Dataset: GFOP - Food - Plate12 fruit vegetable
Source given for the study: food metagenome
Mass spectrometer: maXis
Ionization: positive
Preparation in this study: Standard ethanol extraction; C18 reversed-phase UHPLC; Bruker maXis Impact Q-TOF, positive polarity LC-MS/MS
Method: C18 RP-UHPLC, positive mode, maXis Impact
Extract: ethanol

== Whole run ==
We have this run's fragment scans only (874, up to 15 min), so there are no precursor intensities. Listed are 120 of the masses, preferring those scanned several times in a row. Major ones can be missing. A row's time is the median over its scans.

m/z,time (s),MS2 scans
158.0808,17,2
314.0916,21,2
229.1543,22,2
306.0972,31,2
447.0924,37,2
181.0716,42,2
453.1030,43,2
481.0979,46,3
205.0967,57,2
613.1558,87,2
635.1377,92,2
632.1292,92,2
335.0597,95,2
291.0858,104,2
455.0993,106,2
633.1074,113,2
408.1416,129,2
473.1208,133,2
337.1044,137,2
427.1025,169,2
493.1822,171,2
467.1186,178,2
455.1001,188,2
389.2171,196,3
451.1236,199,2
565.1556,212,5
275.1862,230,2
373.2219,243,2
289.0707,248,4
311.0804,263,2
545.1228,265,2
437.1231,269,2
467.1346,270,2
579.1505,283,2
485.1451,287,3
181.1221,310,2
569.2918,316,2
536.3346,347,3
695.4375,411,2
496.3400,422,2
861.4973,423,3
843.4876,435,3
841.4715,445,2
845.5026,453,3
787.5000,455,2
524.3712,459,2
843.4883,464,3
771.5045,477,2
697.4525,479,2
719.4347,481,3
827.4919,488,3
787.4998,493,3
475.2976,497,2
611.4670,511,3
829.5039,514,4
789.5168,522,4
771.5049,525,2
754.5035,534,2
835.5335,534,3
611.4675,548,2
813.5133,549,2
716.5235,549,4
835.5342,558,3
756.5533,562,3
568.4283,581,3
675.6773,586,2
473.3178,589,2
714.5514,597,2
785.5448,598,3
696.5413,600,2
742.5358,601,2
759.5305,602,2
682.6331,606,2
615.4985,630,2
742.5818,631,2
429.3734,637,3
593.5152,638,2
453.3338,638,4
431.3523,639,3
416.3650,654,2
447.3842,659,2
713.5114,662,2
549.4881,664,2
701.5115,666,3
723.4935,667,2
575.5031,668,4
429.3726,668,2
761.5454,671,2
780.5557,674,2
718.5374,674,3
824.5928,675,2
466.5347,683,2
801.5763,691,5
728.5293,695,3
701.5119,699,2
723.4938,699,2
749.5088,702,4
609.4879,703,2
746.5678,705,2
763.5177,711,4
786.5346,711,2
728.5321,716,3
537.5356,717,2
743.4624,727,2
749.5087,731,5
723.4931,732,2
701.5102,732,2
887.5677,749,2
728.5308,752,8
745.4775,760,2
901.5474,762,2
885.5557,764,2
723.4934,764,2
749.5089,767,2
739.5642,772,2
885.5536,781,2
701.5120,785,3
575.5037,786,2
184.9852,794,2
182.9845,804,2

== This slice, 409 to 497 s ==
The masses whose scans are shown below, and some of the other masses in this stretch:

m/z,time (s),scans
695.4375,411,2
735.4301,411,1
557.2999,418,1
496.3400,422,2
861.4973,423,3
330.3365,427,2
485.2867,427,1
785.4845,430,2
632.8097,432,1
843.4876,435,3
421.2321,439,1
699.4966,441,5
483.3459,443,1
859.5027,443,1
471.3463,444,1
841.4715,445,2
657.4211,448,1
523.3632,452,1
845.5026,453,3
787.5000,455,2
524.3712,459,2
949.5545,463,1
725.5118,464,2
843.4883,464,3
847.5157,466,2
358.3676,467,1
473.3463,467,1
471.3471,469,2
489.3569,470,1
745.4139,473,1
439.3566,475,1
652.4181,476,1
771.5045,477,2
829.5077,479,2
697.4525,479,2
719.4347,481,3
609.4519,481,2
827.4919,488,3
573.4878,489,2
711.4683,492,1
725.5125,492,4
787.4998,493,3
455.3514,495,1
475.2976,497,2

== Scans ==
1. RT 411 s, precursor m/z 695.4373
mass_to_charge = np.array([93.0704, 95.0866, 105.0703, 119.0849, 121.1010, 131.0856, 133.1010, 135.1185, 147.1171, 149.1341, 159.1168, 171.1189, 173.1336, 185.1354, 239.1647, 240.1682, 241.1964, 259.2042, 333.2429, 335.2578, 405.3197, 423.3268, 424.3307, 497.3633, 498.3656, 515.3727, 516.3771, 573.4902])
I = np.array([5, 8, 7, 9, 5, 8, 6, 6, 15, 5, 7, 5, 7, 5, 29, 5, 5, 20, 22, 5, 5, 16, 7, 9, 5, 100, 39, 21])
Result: Losses from the precursor: C6H12O6 to 515.3727. Fragments with one fitting formula: 159.1168 C12H15+, 147.1171 C11H15+, 133.1010 C10H13+, 131.0856 C10H11+, 121.1010 C9H13+, 119.0849 C9H11+, 105.0703 C8H9+.

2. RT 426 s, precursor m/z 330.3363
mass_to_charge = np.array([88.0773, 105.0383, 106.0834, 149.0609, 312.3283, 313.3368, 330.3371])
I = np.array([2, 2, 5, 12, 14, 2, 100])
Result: Composition C20H44NO2+; not identified further.

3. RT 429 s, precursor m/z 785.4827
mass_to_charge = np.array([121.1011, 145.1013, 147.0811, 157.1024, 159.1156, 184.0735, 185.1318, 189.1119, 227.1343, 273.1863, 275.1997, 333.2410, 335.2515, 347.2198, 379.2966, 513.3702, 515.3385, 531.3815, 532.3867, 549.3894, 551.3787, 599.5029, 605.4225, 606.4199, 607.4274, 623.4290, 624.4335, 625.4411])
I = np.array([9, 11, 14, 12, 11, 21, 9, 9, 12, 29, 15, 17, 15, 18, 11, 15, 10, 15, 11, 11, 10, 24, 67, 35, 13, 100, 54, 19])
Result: Losses from the precursor: C6H10O5 to 623.4290. Fragments with one fitting formula: 145.1013 C11H13+, 121.1011 C9H13+.

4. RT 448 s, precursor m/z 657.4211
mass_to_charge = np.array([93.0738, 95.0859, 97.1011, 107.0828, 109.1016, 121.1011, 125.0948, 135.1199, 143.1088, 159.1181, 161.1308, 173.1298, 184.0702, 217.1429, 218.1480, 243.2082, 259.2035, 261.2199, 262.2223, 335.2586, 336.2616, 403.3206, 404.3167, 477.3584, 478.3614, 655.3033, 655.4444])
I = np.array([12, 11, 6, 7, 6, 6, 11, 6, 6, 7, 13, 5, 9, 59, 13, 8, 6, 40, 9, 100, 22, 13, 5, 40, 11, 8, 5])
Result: Tentative composition C35H61O11+. (p = 0.56).
Peak formulas, by exact mass:
m/z 95.0859 C7H11+
m/z 97.1011 C7H13+
m/z 109.1016 C8H13+
m/z 121.1011 C9H13+
m/z 125.0948 C8H13O+
m/z 217.1429 C11H21O4+
m/z 261.2199 C18H29O+
m/z 335.2586 C21H35O3+
m/z 403.3206 C26H43O3+
m/z 477.3584 C29H49O5+

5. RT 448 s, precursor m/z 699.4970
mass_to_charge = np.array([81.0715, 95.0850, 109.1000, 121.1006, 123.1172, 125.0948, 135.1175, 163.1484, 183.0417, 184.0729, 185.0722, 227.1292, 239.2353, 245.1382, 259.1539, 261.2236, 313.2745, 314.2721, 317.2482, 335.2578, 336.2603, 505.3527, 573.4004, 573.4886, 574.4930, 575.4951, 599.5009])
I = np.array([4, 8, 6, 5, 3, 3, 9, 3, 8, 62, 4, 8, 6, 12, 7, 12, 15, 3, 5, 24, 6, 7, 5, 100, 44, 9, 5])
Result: Fragments with one fitting formula: 121.1006 C9H13+, 95.0850 C7H11+.

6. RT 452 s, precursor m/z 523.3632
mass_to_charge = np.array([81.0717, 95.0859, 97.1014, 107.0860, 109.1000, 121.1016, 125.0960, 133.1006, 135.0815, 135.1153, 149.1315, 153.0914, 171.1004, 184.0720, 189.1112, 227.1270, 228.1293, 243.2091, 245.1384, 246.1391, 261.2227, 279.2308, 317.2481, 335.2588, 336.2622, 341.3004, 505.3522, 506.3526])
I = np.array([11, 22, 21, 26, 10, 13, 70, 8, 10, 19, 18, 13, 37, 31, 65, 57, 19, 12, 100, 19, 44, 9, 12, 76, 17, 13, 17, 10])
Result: Losses from the precursor: H2O to 505.3522. Fragments with one fitting formula: 153.0914 C9H13O2+, 149.1315 C11H17+, 133.1006 C10H13+, 125.0960 C8H13O+, 121.1016 C9H13+, 107.0860 C8H11+, 97.1014 C7H13+, 95.0859 C7H11+.

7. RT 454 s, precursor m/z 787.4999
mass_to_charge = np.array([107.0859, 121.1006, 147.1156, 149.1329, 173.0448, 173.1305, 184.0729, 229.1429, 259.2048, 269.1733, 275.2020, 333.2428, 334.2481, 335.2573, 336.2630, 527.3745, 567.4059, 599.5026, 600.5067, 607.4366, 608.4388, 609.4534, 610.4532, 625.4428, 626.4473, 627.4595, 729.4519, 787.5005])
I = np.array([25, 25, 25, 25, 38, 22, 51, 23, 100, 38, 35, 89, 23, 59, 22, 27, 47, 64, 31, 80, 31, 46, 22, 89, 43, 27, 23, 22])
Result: Losses from the precursor: C6H12O6 to 607.4366. Fragments with one fitting formula: 149.1329 C11H17+, 121.1006 C9H13+, 107.0859 C8H11+.

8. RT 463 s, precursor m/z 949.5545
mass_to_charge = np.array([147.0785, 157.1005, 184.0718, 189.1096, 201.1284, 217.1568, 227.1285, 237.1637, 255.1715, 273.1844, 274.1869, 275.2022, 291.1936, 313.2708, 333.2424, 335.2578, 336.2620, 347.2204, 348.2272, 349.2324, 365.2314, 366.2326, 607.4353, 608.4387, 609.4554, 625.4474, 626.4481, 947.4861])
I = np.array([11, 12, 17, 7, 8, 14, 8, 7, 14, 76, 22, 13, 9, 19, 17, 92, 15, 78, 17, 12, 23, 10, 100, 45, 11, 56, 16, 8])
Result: Losses from the precursor: C12H20O10 to 625.4474. Fragments with one fitting formula: 157.1005 C12H13+.

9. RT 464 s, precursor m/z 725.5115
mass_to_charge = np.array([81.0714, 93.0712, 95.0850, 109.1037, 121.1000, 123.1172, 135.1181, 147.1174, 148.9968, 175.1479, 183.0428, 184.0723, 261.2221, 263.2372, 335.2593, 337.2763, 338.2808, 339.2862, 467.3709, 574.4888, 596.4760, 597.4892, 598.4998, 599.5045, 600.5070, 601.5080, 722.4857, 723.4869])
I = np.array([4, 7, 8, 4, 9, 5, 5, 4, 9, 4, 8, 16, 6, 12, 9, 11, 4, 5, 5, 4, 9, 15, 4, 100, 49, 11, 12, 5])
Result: C41H74O8P+; most likely C41H73O8P as [M+H]+. No structure assigned. (p = 0.95).
Peak formulas, by exact mass:
m/z 95.0850 C7H11+
m/z 121.1000 C9H13+
m/z 123.1172 C9H15+
m/z 147.1174 C11H15+
m/z 175.1479 C13H19+
m/z 183.0428 C12H7O2+
m/z 263.2372 C18H31O+
m/z 467.3709 C28H51O5+
m/z 597.4892 C39H65O4+
m/z 599.5045 C39H67O4+

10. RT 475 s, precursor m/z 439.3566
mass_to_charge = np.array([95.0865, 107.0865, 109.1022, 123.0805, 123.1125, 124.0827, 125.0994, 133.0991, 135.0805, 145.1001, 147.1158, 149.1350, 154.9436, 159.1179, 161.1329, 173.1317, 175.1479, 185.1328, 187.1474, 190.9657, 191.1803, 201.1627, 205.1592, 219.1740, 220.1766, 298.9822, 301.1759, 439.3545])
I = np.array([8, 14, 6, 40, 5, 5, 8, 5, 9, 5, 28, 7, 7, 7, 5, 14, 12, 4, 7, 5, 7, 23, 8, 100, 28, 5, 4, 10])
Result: Tentative composition C30H47O2+. (p = 0.53).
Peak formulas, by exact mass:
m/z 123.0805 C8H11O+
m/z 135.0805 C9H11O+
m/z 145.1001 C11H13+
m/z 147.1158 C11H15+
m/z 161.1329 C12H17+
m/z 173.1317 C13H17+
m/z 175.1479 C13H19+
m/z 185.1328 C14H17+
m/z 187.1474 C14H19+
m/z 201.1627 C15H21+
m/z 205.1592 C14H21O+
m/z 219.1740 C15H23O+
m/z 439.3545 C30H47O2+ precursor

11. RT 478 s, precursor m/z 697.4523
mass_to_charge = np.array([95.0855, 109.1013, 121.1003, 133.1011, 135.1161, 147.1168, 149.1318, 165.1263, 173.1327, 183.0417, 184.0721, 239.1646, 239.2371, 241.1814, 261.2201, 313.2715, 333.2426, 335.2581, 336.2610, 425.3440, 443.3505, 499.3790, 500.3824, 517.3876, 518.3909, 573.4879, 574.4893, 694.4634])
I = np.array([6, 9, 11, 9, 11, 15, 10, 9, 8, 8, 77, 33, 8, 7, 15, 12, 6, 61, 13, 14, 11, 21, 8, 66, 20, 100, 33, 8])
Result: Losses from the precursor: C6H12O6 to 517.3876. Fragments with one fitting formula: 173.1327 C13H17+, 149.1318 C11H17+, 147.1168 C11H15+, 135.1161 C10H15+, 133.1011 C10H13+, 121.1003 C9H13+, 109.1013 C8H13+, 95.0855 C7H11+.

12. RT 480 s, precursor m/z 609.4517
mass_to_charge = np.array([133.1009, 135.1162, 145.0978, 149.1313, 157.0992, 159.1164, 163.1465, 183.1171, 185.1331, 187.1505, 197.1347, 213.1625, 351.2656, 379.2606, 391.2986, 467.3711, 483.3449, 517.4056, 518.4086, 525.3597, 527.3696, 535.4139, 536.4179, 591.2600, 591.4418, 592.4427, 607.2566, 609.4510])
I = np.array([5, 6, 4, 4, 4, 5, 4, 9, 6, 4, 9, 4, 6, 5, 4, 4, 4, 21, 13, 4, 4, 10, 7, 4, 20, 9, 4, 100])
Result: Composition C39H61O5+; not identified further.

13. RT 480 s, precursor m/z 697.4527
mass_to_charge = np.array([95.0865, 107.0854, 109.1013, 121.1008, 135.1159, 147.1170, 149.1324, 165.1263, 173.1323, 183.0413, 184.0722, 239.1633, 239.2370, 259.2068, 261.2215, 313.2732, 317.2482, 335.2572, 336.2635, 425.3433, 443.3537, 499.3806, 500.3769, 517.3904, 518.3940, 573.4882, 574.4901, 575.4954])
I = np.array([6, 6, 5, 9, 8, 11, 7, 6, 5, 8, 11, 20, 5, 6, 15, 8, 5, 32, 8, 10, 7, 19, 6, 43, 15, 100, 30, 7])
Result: Losses from the precursor: C6H12O6 to 517.3904. Fragments with one fitting formula: 173.1323 C13H17+, 149.1324 C11H17+, 147.1170 C11H15+, 135.1159 C10H15+, 121.1008 C9H13+, 107.0854 C8H11+.

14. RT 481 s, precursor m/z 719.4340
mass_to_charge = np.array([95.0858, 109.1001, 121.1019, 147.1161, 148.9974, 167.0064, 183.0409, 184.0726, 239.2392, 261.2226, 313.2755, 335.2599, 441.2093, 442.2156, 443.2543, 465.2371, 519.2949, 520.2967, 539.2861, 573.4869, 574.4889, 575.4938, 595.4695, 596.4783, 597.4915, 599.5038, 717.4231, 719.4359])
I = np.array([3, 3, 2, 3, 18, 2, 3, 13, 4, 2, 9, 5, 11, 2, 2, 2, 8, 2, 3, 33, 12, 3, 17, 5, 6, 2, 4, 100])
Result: Fragments with one fitting formula: 147.1161 C11H15+, 95.0858 C7H11+.

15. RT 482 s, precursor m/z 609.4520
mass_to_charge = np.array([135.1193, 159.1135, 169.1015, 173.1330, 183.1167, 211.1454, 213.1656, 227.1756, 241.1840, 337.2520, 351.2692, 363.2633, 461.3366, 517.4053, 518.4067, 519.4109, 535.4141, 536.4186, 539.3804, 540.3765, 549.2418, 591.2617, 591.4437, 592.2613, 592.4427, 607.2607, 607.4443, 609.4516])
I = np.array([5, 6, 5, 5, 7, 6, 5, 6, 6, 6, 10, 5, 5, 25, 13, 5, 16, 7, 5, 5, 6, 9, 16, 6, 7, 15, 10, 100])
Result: Tentative composition C39H61O5+.

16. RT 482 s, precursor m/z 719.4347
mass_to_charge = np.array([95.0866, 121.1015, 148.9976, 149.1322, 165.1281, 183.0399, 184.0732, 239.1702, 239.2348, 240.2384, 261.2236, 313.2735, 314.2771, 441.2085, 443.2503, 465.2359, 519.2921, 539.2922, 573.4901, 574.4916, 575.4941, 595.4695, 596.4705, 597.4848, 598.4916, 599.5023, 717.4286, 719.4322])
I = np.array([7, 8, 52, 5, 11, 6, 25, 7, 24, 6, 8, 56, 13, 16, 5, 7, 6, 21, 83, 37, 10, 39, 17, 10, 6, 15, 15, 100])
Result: Fragments with one fitting formula: 149.1322 C11H17+, 121.1015 C9H13+.

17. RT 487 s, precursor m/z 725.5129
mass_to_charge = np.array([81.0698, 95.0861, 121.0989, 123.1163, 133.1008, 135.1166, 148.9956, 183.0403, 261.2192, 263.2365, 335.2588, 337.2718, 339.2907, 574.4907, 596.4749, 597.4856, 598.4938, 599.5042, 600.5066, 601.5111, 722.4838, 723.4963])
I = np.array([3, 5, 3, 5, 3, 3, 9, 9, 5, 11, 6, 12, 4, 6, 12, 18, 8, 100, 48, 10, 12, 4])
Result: C41H74O8P+; most likely C41H73O8P as [M+H]+. No structure assigned. (p = 0.96).
Peak formulas, by exact mass:
m/z 95.0861 C7H11+
m/z 123.1163 C9H15+
m/z 263.2365 C18H31O+
m/z 335.2588 C21H35O3+
m/z 337.2718 C21H37O3+
m/z 599.5042 C39H67O4+

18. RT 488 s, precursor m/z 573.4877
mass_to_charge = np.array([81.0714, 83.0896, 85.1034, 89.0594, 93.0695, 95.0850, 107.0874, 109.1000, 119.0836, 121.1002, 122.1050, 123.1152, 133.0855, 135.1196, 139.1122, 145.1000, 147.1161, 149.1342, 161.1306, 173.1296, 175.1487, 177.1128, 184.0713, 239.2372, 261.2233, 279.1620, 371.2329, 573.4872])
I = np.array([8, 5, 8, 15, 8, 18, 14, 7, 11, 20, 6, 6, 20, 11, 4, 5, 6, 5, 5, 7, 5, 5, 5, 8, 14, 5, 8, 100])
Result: Tentative composition C37H65O4+.

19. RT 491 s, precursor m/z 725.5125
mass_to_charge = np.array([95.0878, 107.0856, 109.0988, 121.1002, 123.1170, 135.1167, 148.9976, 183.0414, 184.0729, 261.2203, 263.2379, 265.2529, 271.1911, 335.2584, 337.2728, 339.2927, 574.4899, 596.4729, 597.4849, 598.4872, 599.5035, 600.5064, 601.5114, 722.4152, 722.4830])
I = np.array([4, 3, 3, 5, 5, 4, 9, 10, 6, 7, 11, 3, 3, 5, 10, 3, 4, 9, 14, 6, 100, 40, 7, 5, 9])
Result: C41H74O8P+; most likely C41H73O8P as [M+H]+. No structure assigned. (p = 0.95).
Peak formulas, by exact mass:
m/z 121.1002 C9H13+
m/z 123.1170 C9H15+
m/z 135.1167 C10H15+
m/z 183.0414 C5H12O5P+
m/z 261.2203 C18H29O+
m/z 335.2584 C21H35O3+
m/z 337.2728 C21H37O3+
m/z 599.5035 C39H67O4+

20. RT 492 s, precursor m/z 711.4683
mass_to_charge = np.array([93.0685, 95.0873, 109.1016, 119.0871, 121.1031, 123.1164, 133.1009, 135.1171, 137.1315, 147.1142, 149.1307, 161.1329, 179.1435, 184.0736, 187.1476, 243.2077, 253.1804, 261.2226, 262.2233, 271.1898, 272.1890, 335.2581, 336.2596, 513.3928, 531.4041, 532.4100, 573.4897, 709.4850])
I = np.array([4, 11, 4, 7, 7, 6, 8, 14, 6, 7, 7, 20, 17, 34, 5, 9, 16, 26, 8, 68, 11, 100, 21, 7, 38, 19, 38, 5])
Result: Losses from the precursor: C6H12O6 to 531.4041. Fragments with one fitting formula: 161.1329 C12H17+, 137.1315 C10H17+, 135.1171 C10H15+, 133.1009 C10H13+, 123.1164 C9H15+.

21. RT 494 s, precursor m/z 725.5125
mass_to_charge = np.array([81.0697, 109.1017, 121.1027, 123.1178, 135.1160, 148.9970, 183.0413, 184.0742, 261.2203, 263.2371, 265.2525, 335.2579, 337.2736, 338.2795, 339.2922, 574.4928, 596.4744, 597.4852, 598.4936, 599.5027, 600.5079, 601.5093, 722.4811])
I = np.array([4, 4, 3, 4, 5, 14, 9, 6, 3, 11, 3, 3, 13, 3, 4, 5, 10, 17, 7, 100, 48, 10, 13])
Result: C41H74O8P+; most likely C41H73O8P as [M+H]+. No structure assigned. (p = 0.96).
Peak formulas, by exact mass:
m/z 135.1160 C10H15+
m/z 183.0413 C5H12O5P+
m/z 263.2371 C18H31O+
m/z 337.2736 C21H37O3+
m/z 599.5027 C39H67O4+

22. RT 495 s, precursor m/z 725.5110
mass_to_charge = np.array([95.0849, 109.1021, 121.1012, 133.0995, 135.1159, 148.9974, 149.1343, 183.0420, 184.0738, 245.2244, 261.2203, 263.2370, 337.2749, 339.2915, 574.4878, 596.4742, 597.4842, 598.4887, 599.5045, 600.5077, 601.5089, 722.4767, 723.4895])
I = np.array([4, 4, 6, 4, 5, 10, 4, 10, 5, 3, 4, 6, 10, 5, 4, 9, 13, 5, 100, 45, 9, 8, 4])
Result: C41H74O8P+; most likely C41H73O8P as [M+H]+. No structure assigned. (p = 0.97).
Peak formulas, by exact mass:
m/z 95.0849 C7H11+
m/z 121.1012 C9H13+
m/z 135.1159 C10H15+
m/z 183.0420 C5H12O5P+
m/z 261.2203 C18H29O+
m/z 263.2370 C18H31O+
m/z 599.5045 C39H67O4+

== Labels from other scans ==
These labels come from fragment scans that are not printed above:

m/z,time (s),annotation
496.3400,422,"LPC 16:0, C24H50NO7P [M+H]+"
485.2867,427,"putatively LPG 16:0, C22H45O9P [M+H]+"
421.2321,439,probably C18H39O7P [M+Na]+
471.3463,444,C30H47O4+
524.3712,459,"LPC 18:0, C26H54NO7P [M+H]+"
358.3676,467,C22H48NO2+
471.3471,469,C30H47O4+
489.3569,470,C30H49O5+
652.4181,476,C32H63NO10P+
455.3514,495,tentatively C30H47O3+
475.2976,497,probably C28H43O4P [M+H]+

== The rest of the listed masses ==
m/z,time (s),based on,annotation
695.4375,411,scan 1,unknown
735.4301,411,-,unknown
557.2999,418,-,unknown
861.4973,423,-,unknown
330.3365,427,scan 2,probably C20H44NO2+
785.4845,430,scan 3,unknown
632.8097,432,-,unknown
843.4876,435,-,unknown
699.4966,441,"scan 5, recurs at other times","unknown (perhaps background, or a peak's tail)"
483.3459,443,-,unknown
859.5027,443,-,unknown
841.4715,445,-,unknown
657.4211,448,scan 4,tentatively C35H61O11+
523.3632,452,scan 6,unknown
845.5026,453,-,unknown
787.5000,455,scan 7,unknown
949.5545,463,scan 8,unknown
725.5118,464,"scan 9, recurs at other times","probably C41H73O8P [M+H]+ (perhaps background, or a peak's tail)"
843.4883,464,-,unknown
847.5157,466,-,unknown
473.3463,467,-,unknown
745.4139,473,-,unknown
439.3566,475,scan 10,tentatively C30H47O2+
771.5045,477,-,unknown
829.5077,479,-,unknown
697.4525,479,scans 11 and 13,unknown
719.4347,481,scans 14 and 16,unknown
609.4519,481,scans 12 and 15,probably C39H61O5+
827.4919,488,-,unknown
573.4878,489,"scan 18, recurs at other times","tentatively C37H65O4+ (perhaps background, or a peak's tail)"
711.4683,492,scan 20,unknown
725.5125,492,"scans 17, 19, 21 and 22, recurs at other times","probably C41H73O8P [M+H]+ (perhaps background, or a peak's tail)"
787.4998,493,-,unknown